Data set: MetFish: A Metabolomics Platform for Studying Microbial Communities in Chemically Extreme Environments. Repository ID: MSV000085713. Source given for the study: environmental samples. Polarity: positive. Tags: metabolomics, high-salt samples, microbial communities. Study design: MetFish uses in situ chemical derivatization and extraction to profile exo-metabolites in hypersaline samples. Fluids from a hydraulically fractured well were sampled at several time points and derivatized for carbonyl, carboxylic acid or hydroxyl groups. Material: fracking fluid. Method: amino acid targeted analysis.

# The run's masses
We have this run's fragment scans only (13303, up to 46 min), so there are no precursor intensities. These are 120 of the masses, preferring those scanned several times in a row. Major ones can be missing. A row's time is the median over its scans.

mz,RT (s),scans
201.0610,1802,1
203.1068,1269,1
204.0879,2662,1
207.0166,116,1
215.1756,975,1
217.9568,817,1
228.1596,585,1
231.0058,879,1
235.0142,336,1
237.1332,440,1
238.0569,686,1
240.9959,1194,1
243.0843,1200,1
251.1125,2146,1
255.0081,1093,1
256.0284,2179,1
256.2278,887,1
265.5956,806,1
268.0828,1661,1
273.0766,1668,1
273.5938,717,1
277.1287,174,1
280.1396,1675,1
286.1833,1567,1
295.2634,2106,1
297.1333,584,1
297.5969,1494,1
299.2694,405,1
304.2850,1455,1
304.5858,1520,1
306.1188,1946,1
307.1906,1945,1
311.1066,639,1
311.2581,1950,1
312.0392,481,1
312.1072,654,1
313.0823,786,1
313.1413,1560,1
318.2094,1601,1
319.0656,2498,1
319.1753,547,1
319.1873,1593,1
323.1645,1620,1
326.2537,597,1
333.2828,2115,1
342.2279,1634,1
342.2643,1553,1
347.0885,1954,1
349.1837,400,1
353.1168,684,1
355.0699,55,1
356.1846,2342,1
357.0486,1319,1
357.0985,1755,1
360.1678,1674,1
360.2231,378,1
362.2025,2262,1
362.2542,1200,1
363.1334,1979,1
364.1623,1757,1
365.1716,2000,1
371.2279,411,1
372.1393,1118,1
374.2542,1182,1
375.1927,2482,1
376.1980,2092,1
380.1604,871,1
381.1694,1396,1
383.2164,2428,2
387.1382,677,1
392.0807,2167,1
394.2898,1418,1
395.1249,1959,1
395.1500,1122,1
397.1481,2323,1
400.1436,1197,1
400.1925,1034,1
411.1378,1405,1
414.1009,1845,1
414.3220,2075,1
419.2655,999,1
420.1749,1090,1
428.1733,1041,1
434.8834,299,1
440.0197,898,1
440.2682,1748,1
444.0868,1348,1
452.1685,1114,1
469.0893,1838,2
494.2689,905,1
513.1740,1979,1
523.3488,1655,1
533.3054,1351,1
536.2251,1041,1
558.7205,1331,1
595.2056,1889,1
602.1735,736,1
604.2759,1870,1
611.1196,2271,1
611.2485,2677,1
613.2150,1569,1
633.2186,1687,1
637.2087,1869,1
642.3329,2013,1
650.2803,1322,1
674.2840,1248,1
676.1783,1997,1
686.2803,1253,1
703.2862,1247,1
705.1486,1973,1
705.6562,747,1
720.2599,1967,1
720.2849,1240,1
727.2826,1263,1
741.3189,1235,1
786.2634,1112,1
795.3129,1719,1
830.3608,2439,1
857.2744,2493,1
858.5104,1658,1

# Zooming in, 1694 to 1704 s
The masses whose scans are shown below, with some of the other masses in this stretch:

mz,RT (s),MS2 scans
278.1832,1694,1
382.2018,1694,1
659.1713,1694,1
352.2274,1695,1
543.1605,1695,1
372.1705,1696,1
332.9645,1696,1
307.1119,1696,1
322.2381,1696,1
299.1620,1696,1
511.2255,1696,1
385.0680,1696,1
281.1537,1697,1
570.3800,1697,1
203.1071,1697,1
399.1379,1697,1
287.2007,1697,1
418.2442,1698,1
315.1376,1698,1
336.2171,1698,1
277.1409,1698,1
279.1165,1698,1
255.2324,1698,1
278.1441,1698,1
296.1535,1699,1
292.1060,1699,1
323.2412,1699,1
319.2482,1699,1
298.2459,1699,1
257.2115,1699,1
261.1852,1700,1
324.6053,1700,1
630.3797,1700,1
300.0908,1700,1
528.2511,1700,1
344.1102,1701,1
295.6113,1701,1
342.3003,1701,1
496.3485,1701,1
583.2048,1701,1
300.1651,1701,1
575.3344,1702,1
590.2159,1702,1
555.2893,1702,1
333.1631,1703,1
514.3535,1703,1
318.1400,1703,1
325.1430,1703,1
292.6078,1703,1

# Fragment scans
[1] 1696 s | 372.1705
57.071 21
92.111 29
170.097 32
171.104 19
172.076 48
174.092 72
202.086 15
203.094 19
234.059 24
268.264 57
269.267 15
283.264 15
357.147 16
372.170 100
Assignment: Small ions: 57.071 C4H9+. No formula scored well. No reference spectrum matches.

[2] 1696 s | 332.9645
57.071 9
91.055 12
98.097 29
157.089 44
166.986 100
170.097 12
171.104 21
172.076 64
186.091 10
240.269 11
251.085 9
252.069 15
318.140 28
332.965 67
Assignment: Possibly a dimer of the ion at 166.986. Small ions: 98.097 C6H12N+, 91.055 C7H7+, 57.071 C4H9+. No formula scored well. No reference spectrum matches.

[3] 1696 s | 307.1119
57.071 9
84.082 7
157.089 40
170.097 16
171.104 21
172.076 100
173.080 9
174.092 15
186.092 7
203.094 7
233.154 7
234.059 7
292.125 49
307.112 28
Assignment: Best ion formula, uncertain: C15H19N2O3S+.
Peaks: 307.112: precursor; 234.059: C12H12NO2S+; 186.092: C12H12NO+; 172.076: C11H10NO+; 157.089: C11H11N+•; 84.082: C5H10N+; 57.071: C4H9+

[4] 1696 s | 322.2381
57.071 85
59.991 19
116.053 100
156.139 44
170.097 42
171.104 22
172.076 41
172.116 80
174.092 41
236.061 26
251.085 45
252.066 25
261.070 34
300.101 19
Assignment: Best ion formula, uncertain: C19H32NO3+. Much of the strong signal is not assigned to this ion.

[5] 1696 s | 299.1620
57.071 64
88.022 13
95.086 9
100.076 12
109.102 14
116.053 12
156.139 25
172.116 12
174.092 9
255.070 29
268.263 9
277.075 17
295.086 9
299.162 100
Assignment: Best ion formula, uncertain: C17H24NaO3+.

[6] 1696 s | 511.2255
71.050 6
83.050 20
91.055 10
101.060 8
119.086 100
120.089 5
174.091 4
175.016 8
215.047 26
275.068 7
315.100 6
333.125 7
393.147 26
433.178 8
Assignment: Best ion formula, uncertain: C29H36O6P+.
Peaks: 433.178: C23H30O6P+; 393.147: C20H26O6P+; 333.125: C18H22O4P+; 315.100: C14H20O6P+; 275.068: C11H16O6P+; 215.047: C9H12O4P+; 175.016: C6H8O4P+; 119.086: C9H11+; 101.060: C5H9O2+; 91.055: C7H7+; 83.050: C5H7O+; 71.050: C4H7O+
Candidates for C29H35O6P [M+H]+, with the chance of each: CC(C)(c1ccccc1)c1ccc(OP2(=O)OCC(CO)(CO)CO2)c(C(C)(C)c2ccccc2)c1 (in silico), p=0.10; other, p=0.90

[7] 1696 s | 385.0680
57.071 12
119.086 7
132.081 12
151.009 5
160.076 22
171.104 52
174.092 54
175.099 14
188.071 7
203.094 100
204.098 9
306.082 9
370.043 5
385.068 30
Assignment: Small ions: 132.081 C9H10N+, 119.086 C9H11+, 57.071 C4H9+. No formula scored well. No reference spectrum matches.

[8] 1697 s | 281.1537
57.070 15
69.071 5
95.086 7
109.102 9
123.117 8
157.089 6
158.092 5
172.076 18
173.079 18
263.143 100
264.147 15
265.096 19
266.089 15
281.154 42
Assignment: Best ion formula, uncertain: C19H21O2+.
Peaks: 281.154: precursor; 263.143: C19H19O+; 123.117: C9H15+; 109.102: C8H13+; 95.086: C7H11+; 69.071: C5H9+; 57.070: C4H9+

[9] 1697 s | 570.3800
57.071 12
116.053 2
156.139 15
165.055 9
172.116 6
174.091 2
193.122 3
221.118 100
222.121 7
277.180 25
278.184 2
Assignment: Best ion formula, uncertain: C34H52NO6+. Another ion of the same compound would help confirm this.
Peaks: 277.180: C17H25O3+; 221.118: C13H17O3+; 165.055: C9H9O3+; 156.139: C9H18NO+; 57.071: C4H9+

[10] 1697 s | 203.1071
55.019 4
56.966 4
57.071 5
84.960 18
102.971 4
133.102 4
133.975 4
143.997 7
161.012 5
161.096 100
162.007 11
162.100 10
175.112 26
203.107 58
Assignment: Composition C13H15O2+; not identified further.
Peaks: 203.107: precursor; 175.112: C12H15O+; 161.096: C11H13O+; 133.102: C10H13+; 57.071: C4H9+; 55.019: C3H3O+

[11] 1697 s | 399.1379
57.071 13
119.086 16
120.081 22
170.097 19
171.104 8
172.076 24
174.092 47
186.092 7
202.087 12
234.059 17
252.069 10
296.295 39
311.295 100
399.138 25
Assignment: Composition C21H23N2O4S+; not identified further.
Peaks: 399.138: precursor; 234.059: C12H12NO2S+; 202.087: C12H12NO2+; 186.092: C12H12NO+; 172.076: C11H10NO+; 120.081: C8H10N+; 119.086: C9H11+; 57.071: C4H9+

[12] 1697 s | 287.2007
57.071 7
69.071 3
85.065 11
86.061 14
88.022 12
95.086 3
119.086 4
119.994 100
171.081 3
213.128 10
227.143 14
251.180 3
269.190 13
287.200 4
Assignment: Composition C19H27O2+; not identified further. Much of the strong signal is not assigned to this ion.

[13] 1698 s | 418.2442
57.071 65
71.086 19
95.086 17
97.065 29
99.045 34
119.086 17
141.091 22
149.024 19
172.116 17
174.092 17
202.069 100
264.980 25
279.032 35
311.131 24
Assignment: Small ions: 119.086 C9H11+, 99.045 C5H7O2+, 97.065 C6H9O+, 95.086 C7H11+, 71.086 C5H11+, 57.071 C4H9+. No formula scored well. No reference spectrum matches.

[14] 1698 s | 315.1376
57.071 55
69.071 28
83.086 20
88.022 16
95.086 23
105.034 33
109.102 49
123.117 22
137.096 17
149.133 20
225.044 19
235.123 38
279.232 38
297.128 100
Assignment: Losses from the precursor: H2O to 297.128. Small ions: 149.133 C11H17+, 123.117 C9H15+, 109.102 C8H13+, 95.086 C7H11+, 83.086 C6H11+, 69.071 C5H9+, 57.071 C4H9+. Tentative formulas, best first: C14H23N2O4S+ 0.40. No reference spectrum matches.

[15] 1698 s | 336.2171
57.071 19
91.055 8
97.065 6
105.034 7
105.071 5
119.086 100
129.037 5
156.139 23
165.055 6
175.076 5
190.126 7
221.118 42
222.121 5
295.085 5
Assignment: Composition C19H30NO4+; not identified further.
Peaks: 221.118: C13H17O3+; 175.076: C11H11O2+; 165.055: C9H9O3+; 156.139: C9H18NO+; 119.086: C9H11+; 105.071: C8H9+; 105.034: C7H5O+; 97.065: C6H9O+; 91.055: C7H7+; 57.071: C4H9+

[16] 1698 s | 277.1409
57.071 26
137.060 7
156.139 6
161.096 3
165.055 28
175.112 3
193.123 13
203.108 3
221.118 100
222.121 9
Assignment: Small ions: 57.071 C4H9+. No formula scored well. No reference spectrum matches.

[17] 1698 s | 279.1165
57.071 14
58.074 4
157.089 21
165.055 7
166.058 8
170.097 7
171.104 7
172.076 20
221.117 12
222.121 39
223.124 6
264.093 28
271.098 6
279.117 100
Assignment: C14H19N2O2S+; most likely C14H18N2O2S as [M+H]+. No structure assigned. Class: Naphthalenes.
Peaks: 279.117: precursor; 264.093: C13H16N2O2S+•; 172.076: C11H10NO+; 157.089: C11H11N+•; 57.071: C4H9+

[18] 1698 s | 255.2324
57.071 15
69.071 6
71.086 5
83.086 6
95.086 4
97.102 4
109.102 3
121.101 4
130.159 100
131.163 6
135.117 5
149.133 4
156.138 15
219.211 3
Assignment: Composition C16H31O2+; not identified further. A better scan would help confirm this. Much of the strong signal is not assigned to this ion.

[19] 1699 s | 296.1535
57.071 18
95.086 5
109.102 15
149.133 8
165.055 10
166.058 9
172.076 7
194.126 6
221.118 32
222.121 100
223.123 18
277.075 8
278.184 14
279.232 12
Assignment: Small ions: 149.133 C11H17+, 109.102 C8H13+, 95.086 C7H11+, 57.071 C4H9+. No formula scored well. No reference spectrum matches.

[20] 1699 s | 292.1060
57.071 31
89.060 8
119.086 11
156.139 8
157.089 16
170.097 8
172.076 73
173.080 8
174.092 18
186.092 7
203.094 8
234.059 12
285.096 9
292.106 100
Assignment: Small ions: 119.086 C9H11+, 89.060 C4H9O2+, 57.071 C4H9+. No formula scored well. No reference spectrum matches.

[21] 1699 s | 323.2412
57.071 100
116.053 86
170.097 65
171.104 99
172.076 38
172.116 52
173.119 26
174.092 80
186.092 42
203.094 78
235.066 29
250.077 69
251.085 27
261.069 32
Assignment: Best ion formula, uncertain: C19H32NO3+. The selected precursor is its M+1 isotope peak.

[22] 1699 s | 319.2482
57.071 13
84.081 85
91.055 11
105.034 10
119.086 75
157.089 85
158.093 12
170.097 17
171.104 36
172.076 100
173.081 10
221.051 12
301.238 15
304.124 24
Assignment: Losses from the precursor: H2O to 301.238. Small ions: 119.086 C9H11+, 91.055 C7H7+, 84.081 C5H10N+, 57.071 C4H9+. Possible markers: 84.081 (lysine or pipecolate immonium). No formula scored well. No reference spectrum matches.

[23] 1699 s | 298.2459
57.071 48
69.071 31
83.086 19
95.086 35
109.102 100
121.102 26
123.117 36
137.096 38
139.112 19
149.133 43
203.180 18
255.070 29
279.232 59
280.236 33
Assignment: Best ion formula, uncertain: C18H33O3+. The selected precursor is its M+1 isotope peak.

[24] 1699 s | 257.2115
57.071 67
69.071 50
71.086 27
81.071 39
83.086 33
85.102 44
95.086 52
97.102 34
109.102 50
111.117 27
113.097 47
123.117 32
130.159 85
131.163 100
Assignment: C15H29O3+; most likely C15H28O3 as [M+H]+. No structure assigned.
Peaks: 123.117: C9H15+; 113.097: C7H13O+; 111.117: C8H15+; 109.102: C8H13+; 97.102: C7H13+; 95.086: C7H11+; 85.102: C6H13+; 83.086: C6H11+; 81.071: C6H9+; 71.086: C5H11+; 69.071: C5H9+; 57.071: C4H9+

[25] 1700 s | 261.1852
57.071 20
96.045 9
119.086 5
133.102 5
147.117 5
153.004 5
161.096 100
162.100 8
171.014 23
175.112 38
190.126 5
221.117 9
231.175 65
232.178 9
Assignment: Composition C17H25O2+; not identified further.
Peaks: 231.175: C16H23O+; 175.112: C12H15O+; 161.096: C11H13O+; 147.117: C11H15+; 133.102: C10H13+; 119.086: C9H11+; 57.071: C4H9+

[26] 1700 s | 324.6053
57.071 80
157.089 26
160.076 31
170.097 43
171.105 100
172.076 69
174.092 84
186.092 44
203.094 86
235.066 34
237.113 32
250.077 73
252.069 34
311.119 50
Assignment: Small ions: 57.071 C4H9+. No formula scored well. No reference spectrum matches.

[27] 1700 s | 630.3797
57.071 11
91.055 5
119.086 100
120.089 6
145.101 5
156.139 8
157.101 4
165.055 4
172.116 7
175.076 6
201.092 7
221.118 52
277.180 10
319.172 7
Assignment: Small ions: 119.086 C9H11+, 57.071 C4H9+. No formula scored well. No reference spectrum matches.

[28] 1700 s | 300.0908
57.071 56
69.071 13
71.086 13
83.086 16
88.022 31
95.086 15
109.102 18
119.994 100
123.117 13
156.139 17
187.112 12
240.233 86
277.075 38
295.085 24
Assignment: Small ions: 123.117 C9H15+, 109.102 C8H13+, 95.086 C7H11+, 83.086 C6H11+, 71.086 C5H11+, 69.071 C5H9+, 57.071 C4H9+. No formula scored well. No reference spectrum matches.

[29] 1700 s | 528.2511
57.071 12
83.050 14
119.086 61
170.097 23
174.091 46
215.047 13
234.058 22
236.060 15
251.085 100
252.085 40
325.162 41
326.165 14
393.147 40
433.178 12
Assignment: Best ion formula, uncertain: C29H39NO6P+. Another ion of the same compound would help confirm this.
Peaks: 393.147: C20H26O6P+; 251.085: C13H16O3P+; 236.060: C12H13O3P+•; 215.047: C9H12O4P+; 119.086: C9H11+; 83.050: C5H7O+; 57.071: C4H9+

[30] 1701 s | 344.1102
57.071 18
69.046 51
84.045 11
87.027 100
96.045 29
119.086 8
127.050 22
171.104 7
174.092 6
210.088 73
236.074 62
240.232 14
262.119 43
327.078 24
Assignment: Small ions: 127.050 C5H7N2O2+, 119.086 C9H11+, 96.045 C5H6NO+, 84.045 C4H6NO+, 69.046 C3H5N2+, 57.071 C4H9+. Tentative formulas, best first: C14H22N3O3S2+ 0.36. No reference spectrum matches.

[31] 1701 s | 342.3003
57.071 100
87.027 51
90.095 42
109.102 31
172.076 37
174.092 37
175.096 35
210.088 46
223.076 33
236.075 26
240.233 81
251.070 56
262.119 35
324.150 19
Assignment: Best ion formula, uncertain: C20H40NO3+.

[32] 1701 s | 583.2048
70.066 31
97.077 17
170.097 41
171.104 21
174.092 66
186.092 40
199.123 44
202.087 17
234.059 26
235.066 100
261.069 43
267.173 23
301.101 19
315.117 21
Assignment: Small ions: 97.077 C5H9N2+, 70.066 C4H8N+. Possible markers: 70.066 (proline immonium). No formula scored well. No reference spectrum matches.

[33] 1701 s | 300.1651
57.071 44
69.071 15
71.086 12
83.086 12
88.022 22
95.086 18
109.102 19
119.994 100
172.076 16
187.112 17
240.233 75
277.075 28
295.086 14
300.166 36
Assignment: Small ions: 109.102 C8H13+, 95.086 C7H11+, 83.086 C6H11+, 71.086 C5H11+, 69.071 C5H9+, 57.071 C4H9+. No formula scored well. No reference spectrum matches.

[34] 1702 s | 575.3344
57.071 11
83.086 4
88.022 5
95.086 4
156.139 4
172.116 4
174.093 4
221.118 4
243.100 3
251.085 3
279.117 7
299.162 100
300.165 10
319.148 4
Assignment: Best ion formula, uncertain: C34H48NaO6+.
Peaks: 299.162: C17H24NaO3+; 57.071: C4H9+

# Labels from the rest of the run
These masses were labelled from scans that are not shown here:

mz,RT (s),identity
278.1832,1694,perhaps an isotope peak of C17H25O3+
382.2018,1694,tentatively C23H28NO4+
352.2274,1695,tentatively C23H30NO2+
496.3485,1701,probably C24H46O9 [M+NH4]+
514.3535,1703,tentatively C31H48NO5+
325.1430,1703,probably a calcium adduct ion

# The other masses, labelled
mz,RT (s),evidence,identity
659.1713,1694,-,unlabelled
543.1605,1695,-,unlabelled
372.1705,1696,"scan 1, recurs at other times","unlabelled (perhaps background, or a peak's tail)"
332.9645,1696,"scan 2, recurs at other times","unlabelled (perhaps background, or a peak's tail)"
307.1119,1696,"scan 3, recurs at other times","tentatively C15H19N2O3S+ (perhaps background, or a peak's tail)"
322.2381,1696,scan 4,tentatively C19H32NO3+ (the spectrum may be mixed)
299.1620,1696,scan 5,tentatively C17H24NaO3+
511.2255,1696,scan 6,tentatively C29H36O6P+
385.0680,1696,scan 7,unlabelled
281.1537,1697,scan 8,tentatively C19H21O2+
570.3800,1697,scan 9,tentatively C34H52NO6+
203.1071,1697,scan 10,C13H15O2+
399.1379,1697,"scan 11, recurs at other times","C21H23N2O4S+ (perhaps background, or a peak's tail)"
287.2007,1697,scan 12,probably C19H27O2+ (the spectrum may be mixed)
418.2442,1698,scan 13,unlabelled
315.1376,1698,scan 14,unlabelled
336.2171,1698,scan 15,C19H30NO4+
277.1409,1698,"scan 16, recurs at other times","unlabelled (perhaps background, or a peak's tail)"
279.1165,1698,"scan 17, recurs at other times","probably C14H18N2O2S [M+H]+ (perhaps background, or a peak's tail)"
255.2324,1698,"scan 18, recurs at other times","probably C16H31O2+ (the spectrum may be mixed) (perhaps background, or a peak's tail)"
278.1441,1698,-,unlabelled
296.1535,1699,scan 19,unlabelled
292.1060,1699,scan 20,unlabelled
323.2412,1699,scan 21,perhaps an isotope peak of C19H32NO3+
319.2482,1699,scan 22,unlabelled
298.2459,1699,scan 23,perhaps an isotope peak of C18H33O3+
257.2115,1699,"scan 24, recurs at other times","probably C15H28O3 [M+H]+ (perhaps background, or a peak's tail)"
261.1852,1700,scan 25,C17H25O2+
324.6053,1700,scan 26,unlabelled
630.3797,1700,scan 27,unlabelled
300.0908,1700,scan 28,unlabelled
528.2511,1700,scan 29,tentatively C29H39NO6P+
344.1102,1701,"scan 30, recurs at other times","unlabelled (perhaps background, or a peak's tail)"
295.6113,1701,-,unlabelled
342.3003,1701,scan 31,tentatively C20H40NO3+
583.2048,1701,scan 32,unlabelled
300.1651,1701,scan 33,unlabelled
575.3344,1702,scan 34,tentatively C34H48NaO6+
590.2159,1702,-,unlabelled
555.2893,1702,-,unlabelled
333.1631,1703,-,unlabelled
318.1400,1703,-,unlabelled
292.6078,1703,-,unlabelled